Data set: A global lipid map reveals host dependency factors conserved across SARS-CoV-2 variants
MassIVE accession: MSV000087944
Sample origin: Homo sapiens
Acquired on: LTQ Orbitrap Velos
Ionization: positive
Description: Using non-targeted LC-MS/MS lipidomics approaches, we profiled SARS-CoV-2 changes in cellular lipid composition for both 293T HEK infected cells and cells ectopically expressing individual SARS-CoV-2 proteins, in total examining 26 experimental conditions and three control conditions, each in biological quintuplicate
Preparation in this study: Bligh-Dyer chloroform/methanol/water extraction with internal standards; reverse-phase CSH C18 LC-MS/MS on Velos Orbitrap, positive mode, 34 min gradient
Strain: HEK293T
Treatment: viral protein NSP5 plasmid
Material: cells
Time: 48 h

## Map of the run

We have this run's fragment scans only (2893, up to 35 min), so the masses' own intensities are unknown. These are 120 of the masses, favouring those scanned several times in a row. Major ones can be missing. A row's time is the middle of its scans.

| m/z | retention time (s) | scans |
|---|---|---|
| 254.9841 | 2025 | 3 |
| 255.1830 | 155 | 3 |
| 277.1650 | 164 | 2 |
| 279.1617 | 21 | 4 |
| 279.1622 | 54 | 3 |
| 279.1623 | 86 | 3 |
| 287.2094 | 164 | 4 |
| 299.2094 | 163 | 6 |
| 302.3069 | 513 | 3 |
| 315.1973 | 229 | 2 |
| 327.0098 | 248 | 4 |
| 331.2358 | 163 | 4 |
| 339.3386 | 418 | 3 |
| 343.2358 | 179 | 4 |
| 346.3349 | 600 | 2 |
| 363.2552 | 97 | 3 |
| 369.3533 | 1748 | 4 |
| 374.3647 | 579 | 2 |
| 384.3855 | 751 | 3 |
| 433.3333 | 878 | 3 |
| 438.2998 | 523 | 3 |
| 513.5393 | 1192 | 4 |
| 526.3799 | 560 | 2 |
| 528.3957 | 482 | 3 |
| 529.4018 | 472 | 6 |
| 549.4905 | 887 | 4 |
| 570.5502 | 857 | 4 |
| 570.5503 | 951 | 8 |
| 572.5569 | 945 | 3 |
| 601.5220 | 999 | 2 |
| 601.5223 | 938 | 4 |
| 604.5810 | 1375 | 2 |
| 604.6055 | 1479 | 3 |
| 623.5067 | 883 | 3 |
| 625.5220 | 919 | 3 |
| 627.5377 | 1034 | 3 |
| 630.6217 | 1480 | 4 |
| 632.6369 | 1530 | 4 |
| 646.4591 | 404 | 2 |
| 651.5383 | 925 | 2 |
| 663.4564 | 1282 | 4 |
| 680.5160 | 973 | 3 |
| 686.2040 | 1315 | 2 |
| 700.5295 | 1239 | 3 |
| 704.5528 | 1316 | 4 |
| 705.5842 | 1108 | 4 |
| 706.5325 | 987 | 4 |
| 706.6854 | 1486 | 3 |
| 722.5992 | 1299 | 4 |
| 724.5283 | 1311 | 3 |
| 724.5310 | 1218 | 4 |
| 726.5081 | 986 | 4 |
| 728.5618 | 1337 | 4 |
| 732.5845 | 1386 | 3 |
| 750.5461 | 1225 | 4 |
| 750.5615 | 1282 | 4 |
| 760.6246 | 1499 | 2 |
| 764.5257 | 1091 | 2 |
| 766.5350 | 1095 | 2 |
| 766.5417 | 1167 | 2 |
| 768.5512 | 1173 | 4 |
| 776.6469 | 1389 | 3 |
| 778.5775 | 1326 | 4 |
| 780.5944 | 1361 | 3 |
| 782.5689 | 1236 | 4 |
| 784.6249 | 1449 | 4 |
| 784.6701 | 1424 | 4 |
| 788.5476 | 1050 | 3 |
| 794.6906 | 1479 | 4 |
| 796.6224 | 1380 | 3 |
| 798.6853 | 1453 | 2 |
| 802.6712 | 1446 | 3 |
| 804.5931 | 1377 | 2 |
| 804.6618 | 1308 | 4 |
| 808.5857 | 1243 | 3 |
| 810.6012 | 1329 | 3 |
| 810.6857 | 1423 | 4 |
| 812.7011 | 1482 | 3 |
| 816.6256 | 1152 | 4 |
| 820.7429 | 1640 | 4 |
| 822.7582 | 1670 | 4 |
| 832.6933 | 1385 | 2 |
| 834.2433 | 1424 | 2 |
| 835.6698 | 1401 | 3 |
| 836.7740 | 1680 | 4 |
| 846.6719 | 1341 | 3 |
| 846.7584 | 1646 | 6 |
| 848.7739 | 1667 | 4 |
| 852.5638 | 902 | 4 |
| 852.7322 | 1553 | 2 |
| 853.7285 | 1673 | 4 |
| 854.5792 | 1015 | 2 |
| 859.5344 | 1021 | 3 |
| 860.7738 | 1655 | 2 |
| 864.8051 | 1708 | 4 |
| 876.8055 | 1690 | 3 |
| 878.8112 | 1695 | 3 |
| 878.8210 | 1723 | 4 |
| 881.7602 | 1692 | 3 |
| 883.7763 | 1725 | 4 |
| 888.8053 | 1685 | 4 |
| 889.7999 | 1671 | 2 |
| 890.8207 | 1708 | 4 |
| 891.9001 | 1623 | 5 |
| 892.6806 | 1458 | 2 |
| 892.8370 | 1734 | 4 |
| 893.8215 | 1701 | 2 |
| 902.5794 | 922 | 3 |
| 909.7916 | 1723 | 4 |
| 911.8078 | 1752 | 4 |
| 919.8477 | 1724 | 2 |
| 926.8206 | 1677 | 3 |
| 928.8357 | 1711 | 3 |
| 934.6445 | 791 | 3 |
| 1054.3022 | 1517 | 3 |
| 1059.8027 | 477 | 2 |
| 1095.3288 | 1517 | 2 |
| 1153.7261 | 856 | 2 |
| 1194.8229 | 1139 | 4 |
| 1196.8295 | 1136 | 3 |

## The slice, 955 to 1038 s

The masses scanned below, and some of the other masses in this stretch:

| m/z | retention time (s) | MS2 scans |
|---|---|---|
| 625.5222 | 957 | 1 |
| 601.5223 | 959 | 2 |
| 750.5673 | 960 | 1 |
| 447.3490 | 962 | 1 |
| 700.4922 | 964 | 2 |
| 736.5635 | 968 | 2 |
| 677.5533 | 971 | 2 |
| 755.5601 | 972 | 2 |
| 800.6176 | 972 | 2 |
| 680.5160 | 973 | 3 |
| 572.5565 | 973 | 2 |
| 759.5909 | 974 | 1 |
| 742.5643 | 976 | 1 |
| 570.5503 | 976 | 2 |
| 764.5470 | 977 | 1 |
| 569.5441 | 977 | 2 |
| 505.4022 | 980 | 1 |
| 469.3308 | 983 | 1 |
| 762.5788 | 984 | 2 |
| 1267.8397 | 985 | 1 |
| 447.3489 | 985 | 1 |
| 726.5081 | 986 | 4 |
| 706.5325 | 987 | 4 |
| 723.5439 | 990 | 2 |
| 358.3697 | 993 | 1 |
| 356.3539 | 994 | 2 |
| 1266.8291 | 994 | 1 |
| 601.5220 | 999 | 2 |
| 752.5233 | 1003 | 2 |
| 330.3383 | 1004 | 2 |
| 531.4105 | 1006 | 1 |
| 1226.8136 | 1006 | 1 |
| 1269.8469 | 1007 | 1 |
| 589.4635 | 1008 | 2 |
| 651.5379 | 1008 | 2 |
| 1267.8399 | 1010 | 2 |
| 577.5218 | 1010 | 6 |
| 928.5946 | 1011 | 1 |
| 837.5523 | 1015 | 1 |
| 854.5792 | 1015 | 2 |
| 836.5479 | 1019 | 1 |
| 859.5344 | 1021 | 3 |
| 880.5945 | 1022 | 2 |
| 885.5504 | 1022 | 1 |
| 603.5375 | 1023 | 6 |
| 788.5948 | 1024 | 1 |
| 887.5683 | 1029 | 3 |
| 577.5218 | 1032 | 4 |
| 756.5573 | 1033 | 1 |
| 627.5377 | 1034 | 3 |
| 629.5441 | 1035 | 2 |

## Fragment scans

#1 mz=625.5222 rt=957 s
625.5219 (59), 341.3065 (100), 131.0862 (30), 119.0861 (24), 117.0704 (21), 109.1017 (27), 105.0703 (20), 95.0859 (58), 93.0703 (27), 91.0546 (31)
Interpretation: Ion formula probably C41H69O4+.
Peak formulas, by exact mass:
91.0546 C7H7+
93.0703 C7H9+
95.0859 C7H11+
105.0703 C8H9+
109.1017 C8H13+
117.0704 C9H9+
119.0861 C9H11+
131.0862 C10H11+
341.3065 C21H41O3+
625.5219 C41H69O4+ precursor

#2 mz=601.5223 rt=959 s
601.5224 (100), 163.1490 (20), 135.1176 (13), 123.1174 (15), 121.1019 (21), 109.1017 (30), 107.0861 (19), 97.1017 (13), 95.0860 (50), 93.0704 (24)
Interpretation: Likely formula C39H70O5 ([M+H-H2O]+, ion C39H69O4+). Likely class: Glycerolipids.
Peak formulas, by exact mass:
93.0704 C7H9+
95.0860 C7H11+
97.1017 C7H13+
107.0861 C8H11+
109.1017 C8H13+
121.1019 C9H13+
123.1174 C9H15+
135.1176 C10H15+
163.1490 C12H19+
601.5224 C39H69O4+ precursor

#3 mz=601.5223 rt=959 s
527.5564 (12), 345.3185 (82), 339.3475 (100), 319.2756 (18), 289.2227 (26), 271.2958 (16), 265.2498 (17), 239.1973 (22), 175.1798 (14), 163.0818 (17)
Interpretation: The ion is C39H69O4+. A better scan would help confirm this.

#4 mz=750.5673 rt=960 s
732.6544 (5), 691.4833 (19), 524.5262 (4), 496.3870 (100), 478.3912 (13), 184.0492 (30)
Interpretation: Ion formula probably C40H81NO9P+. A better scan would help confirm this.

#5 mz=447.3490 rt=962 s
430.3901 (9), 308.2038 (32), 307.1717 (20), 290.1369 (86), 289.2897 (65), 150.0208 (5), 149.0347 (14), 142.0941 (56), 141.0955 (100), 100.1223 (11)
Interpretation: Ion formula probably C28H47O4+. Some main peaks are unassigned, so the spectrum may be mixed.

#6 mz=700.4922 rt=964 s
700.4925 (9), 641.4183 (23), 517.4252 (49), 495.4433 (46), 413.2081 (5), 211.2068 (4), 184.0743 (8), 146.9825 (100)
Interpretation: C36H72NO8P, [M+Na]+: PC 28:0 or an isomer (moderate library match). Sum composition; the individual chains are not resolved. Class: phosphatidylcholine.
Peak formulas, by exact mass:
146.9825 C2H5NaO4P+
211.2068 C14H27O+
413.2081 C19H35NaO6P+
495.4433 C31H59O4+
517.4252 C31H58NaO4+
700.4925 C36H72NNaO8P+ precursor

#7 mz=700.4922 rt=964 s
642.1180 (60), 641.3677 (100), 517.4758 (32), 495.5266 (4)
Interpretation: Ion formula probably C36H72NNaO8P+. Some main peaks are unassigned, so the spectrum may be mixed.

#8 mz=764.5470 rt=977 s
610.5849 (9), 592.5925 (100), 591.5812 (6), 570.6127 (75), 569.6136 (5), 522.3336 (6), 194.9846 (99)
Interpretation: Ion formula probably C40H79NO10P+. A better scan would help confirm this.

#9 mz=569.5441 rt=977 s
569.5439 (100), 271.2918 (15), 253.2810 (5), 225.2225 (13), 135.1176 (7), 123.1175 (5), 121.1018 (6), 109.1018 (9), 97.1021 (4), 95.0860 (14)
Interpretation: Small ions: 135.1176 C10H15+, 123.1175 C9H15+, 121.1018 C9H13+, 109.1018 C8H13+, 97.1021 C7H13+, 95.0860 C7H11+.

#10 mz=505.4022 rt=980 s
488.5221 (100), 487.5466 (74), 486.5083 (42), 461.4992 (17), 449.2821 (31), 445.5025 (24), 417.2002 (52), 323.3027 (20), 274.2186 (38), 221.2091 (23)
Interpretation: Ion formula probably C30H53N2O4+. A better scan would help confirm this. Some main peaks are unassigned, so the spectrum may be mixed.

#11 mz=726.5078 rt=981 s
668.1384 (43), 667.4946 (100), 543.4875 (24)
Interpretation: Likely formula C38H74NO8P ([M+Na]+, ion C38H74NNaO8P+). Likely class: Glycerophospholipids. A better scan would help confirm this.

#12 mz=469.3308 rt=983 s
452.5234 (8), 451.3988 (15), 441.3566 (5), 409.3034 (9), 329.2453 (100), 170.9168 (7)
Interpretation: Ion formula probably C28H46NaO4+. A better scan would help confirm this.

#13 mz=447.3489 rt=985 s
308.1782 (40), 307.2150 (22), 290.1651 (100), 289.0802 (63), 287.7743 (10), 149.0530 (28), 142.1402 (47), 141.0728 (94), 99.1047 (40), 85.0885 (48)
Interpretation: The ion is C28H47O4+. A better scan would help confirm this. Some main peaks are unassigned, so the spectrum may be mixed.

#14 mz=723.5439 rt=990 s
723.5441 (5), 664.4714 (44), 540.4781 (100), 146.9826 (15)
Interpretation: [M+Na]+ of SM 34:2;O2, C39H77N2O6P.
Peak formulas, by exact mass:
146.9826 C2H5NaO4P+
540.4781 C34H63NNaO2+
664.4714 C36H68NNaO6P+ (C3H9N lost)
723.5441 C39H77N2NaO6P+ precursor

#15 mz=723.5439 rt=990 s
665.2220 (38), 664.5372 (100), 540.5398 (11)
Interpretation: The ion is C39H77N2NaO6P+. A better scan would help confirm this.

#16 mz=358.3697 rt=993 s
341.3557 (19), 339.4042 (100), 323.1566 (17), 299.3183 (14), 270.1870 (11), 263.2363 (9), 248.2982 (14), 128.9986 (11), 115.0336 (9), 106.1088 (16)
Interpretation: Ion formula probably C22H48NO2+. Some main peaks are unassigned, so the spectrum may be mixed.

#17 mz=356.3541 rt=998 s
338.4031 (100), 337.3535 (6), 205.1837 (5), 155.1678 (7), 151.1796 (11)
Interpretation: Ion formula probably C22H46NO2+. Some main peaks are unassigned, so the spectrum may be mixed.

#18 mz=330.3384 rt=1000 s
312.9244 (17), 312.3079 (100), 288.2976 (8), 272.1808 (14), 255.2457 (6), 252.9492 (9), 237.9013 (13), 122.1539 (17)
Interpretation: Ion formula probably C20H44NO2+. Some main peaks are unassigned, so the spectrum may be mixed.

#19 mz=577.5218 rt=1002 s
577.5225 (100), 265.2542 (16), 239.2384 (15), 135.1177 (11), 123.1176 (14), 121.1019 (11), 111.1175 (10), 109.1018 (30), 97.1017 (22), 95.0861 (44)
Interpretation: The ion is C37H69O4+. Likely class: Glycerolipids.
Peak formulas, by exact mass:
95.0861 C7H11+
97.1017 C7H13+
109.1018 C8H13+
111.1175 C8H15+
121.1019 C9H13+
123.1176 C9H15+
135.1177 C10H15+
239.2384 C16H31O+
265.2542 C18H33O+
577.5225 C37H69O4+ precursor

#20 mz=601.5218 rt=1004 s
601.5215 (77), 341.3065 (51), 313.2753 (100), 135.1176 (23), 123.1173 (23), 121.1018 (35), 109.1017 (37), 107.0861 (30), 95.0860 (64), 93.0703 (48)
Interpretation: Ion formula probably C39H69O4+.
Peak formulas, by exact mass:
93.0703 C7H9+
95.0860 C7H11+
107.0861 C8H11+
109.1017 C8H13+
121.1018 C9H13+
123.1173 C9H15+
135.1176 C10H15+
313.2753 C19H37O3+
341.3065 C21H41O3+
601.5215 C39H69O4+ precursor

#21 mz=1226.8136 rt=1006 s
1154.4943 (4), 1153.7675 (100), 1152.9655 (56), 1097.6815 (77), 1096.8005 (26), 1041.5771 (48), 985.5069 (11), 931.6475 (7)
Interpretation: Ion formula probably C61H109N11NaO13+.

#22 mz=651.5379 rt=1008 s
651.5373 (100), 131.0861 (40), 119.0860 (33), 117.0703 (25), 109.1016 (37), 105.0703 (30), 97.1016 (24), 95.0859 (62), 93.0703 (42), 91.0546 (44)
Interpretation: Likely formula C43H72O5 ([M+H-H2O]+, ion C43H71O4+). Likely class: Glycerolipids.
Peak formulas, by exact mass:
91.0546 C7H7+
93.0703 C7H9+
95.0859 C7H11+
97.1016 C7H13+
105.0703 C8H9+
109.1016 C8H13+
117.0703 C9H9+
119.0860 C9H11+
131.0861 C10H11+
651.5373 C43H71O4+ precursor

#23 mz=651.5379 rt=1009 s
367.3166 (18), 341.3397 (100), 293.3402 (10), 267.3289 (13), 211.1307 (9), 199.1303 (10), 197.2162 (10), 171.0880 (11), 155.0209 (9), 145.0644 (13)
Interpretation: Ion formula probably C43H71O4+. A better scan would help confirm this.

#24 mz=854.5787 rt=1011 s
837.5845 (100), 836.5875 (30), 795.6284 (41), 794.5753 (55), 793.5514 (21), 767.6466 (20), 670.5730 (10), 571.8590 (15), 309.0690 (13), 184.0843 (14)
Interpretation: Ion formula probably C43H85NO13P+. A better scan would help confirm this.

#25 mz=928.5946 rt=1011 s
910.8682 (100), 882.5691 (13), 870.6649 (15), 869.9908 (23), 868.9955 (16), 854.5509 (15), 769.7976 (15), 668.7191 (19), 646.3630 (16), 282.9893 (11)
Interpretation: Ion formula probably C49H87NO13P+. Some main peaks are unassigned, so the spectrum may be mixed.

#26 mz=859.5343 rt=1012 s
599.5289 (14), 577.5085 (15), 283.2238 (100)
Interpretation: Ion formula probably C43H81NaO13P+. A better scan would help confirm this.

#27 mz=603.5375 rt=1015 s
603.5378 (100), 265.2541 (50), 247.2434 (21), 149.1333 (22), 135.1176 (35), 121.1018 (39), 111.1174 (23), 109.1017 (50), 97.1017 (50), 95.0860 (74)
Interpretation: Likely formula C39H72O5 ([M+H-H2O]+, ion C39H71O4+). Likely class: Glycerolipids.
Peak formulas, by exact mass:
95.0860 C7H11+
97.1017 C7H13+
109.1017 C8H13+
111.1174 C8H15+
121.1018 C9H13+
135.1176 C10H15+
149.1333 C11H17+
247.2434 C18H31+
265.2541 C18H33O+
603.5378 C39H71O4+ precursor

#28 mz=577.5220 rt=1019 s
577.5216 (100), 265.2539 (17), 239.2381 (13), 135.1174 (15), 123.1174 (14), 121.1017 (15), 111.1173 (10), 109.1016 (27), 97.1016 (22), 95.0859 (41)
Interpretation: The ion is C37H69O4+. Likely class: Glycerolipids.
Peak formulas, by exact mass:
95.0859 C7H11+
97.1016 C7H13+
109.1016 C8H13+
111.1173 C8H15+
121.1017 C9H13+
123.1174 C9H15+
135.1174 C10H15+
239.2381 C16H31O+
265.2539 C18H33O+
577.5216 C37H69O4+ precursor

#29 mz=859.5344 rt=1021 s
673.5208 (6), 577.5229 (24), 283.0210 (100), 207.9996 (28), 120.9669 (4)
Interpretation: [M+Na]+ of PI 34:1, C43H81O13P.
Peak formulas, by exact mass:
283.0210 C6H13NaO9P+
577.5229 C37H69O4+
673.5208 C38H74O7P+

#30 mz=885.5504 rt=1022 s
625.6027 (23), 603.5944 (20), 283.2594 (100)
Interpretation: Ion formula probably C45H83NaO13P+. A better scan would help confirm this. Some main peaks are unassigned, so the spectrum may be mixed.

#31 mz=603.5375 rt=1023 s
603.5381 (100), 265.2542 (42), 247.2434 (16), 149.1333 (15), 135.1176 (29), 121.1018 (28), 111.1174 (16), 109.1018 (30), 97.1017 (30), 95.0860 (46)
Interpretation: Likely formula C39H72O5 ([M+H-H2O]+, ion C39H71O4+). Likely class: Glycerolipids.
Peak formulas, by exact mass:
95.0860 C7H11+
97.1017 C7H13+
109.1018 C8H13+
111.1174 C8H15+
121.1018 C9H13+
135.1176 C10H15+
149.1333 C11H17+
247.2434 C18H31+
265.2542 C18H33O+
603.5381 C39H71O4+ precursor

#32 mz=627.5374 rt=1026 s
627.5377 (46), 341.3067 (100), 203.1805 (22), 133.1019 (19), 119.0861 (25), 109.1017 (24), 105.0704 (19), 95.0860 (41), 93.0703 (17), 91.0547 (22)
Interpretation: Ion formula probably C41H71O4+.
Peak formulas, by exact mass:
91.0547 C7H7+
93.0703 C7H9+
95.0860 C7H11+
105.0704 C8H9+
109.1017 C8H13+
119.0861 C9H11+
133.1019 C10H13+
203.1805 C15H23+
341.3067 C21H41O3+
627.5377 C41H71O4+ precursor

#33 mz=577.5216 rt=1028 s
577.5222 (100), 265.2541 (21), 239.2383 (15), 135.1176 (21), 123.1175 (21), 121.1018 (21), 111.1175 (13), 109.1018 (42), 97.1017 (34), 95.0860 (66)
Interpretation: The ion is C37H69O4+. Likely class: Glycerolipids.
Peak formulas, by exact mass:
95.0860 C7H11+
97.1017 C7H13+
109.1018 C8H13+
111.1175 C8H15+
121.1018 C9H13+
123.1175 C9H15+
135.1176 C10H15+
239.2383 C16H31O+
265.2541 C18H33O+
577.5222 C37H69O4+ precursor

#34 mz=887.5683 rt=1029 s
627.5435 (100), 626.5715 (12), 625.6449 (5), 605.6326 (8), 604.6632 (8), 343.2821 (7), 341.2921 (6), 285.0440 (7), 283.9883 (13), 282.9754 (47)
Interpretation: Ion formula probably C47H84O13P+. A better scan would help confirm this.

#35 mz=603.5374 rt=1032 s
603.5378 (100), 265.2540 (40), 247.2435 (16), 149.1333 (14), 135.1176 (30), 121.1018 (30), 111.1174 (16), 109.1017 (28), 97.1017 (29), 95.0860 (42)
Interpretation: Likely formula C39H72O5 ([M+H-H2O]+, ion C39H71O4+). Likely class: Glycerolipids.
Peak formulas, by exact mass:
95.0860 C7H11+
97.1017 C7H13+
109.1017 C8H13+
111.1174 C8H15+
121.1018 C9H13+
135.1176 C10H15+
149.1333 C11H17+
247.2435 C18H31+
265.2540 C18H33O+
603.5378 C39H71O4+ precursor

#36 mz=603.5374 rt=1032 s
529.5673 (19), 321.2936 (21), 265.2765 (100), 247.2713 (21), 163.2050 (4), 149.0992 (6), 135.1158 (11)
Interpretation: Ion formula probably C39H71O4+. Some main peaks are unassigned, so the spectrum may be mixed.

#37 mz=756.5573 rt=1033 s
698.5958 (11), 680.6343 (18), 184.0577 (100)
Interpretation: Ion formula probably C42H79NO8P+. A better scan would help confirm this.

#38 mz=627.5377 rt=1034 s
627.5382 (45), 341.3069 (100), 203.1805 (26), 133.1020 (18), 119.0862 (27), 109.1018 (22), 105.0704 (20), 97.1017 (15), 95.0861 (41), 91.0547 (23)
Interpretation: The ion is C41H71O4+. Likely class: Glycerolipids.
Peak formulas, by exact mass:
91.0547 C7H7+
95.0861 C7H11+
97.1017 C7H13+
105.0704 C8H9+
109.1018 C8H13+
119.0862 C9H11+
133.1020 C10H13+
203.1805 C15H23+
341.3069 C21H41O3+
627.5382 C41H71O4+ precursor

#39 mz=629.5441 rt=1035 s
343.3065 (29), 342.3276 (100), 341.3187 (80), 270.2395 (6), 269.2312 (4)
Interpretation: Ion formula probably C41H71O4+. What was isolated is the M+2 isotope of that ion.

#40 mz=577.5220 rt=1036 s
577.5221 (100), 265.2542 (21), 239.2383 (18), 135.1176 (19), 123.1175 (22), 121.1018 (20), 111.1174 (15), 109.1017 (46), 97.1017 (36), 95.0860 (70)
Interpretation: The ion is C37H69O4+. Likely class: Glycerolipids.
Peak formulas, by exact mass:
95.0860 C7H11+
97.1017 C7H13+
109.1017 C8H13+
111.1174 C8H15+
121.1018 C9H13+
123.1175 C9H15+
135.1176 C10H15+
239.2383 C16H31O+
265.2542 C18H33O+
577.5221 C37H69O4+ precursor

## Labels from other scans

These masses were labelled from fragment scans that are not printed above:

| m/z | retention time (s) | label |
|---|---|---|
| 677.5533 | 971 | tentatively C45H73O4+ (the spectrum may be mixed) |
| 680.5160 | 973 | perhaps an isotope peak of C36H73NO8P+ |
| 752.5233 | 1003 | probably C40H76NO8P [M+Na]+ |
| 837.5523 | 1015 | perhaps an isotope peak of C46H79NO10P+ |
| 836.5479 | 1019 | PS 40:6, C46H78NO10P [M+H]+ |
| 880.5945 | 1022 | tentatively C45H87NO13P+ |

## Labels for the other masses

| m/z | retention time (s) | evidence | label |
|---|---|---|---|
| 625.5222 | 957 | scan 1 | tentatively C41H69O4+ |
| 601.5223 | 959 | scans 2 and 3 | probably C39H70O5 [M+H-H2O]+ |
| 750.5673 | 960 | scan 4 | tentatively C40H81NO9P+ |
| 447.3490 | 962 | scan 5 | tentatively C28H47O4+ (the spectrum may be mixed) |
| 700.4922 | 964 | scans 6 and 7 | tentatively PC 28:0 or an isomer, C36H72NO8P [M+Na]+ |
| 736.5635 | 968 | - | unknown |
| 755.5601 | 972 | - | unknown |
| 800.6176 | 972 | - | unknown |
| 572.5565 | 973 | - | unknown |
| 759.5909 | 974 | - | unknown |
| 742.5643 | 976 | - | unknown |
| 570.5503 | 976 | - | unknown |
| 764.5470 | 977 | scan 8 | tentatively C40H79NO10P+ |
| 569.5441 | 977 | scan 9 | unknown |
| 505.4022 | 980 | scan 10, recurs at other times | tentatively C30H53N2O4+ (the spectrum may be mixed) (perhaps background, or a peak's tail) |
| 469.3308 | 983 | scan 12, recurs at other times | tentatively C28H46NaO4+ (perhaps background, or a peak's tail) |
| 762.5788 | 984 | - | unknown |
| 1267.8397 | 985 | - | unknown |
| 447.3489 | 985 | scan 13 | probably C28H47O4+ (the spectrum may be mixed) |
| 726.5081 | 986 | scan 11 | probably C38H74NO8P [M+Na]+ |
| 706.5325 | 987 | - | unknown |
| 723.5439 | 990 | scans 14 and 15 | SM 34:2;O2, C39H77N2O6P [M+Na]+ |
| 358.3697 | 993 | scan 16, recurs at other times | tentatively C22H48NO2+ (the spectrum may be mixed) (perhaps background, or a peak's tail) |
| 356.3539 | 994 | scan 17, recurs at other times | tentatively C22H46NO2+ (the spectrum may be mixed) (perhaps background, or a peak's tail) |
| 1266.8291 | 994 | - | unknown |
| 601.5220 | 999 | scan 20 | tentatively C39H69O4+ |
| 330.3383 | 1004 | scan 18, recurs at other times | tentatively C20H44NO2+ (the spectrum may be mixed) (perhaps background, or a peak's tail) |
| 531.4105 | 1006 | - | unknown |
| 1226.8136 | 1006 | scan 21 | tentatively C61H109N11NaO13+ |
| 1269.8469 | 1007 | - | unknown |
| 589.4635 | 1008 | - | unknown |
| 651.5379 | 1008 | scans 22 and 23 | probably C43H72O5 [M+H-H2O]+ |
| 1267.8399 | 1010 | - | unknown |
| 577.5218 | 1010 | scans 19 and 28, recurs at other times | C37H69O4+ (perhaps background, or a peak's tail) |
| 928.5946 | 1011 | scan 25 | tentatively C49H87NO13P+ (the spectrum may be mixed) |
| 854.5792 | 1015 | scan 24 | tentatively C43H85NO13P+ |
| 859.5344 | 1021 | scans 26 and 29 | PI 34:1, C43H81O13P [M+Na]+ |
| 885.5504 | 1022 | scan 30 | tentatively C45H83NaO13P+ (the spectrum may be mixed) |
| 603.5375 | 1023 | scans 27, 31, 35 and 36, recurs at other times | probably C39H72O5 [M+H-H2O]+ (perhaps background, or a peak's tail) |
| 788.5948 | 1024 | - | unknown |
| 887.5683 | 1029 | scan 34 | tentatively C47H84O13P+ |
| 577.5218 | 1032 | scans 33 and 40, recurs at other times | C37H69O4+ (perhaps background, or a peak's tail) |
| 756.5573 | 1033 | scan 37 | tentatively C42H79NO8P+ |
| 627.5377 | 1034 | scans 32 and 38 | tentatively C41H71O4+ |
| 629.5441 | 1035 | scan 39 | perhaps an isotope peak of C41H71O4+ |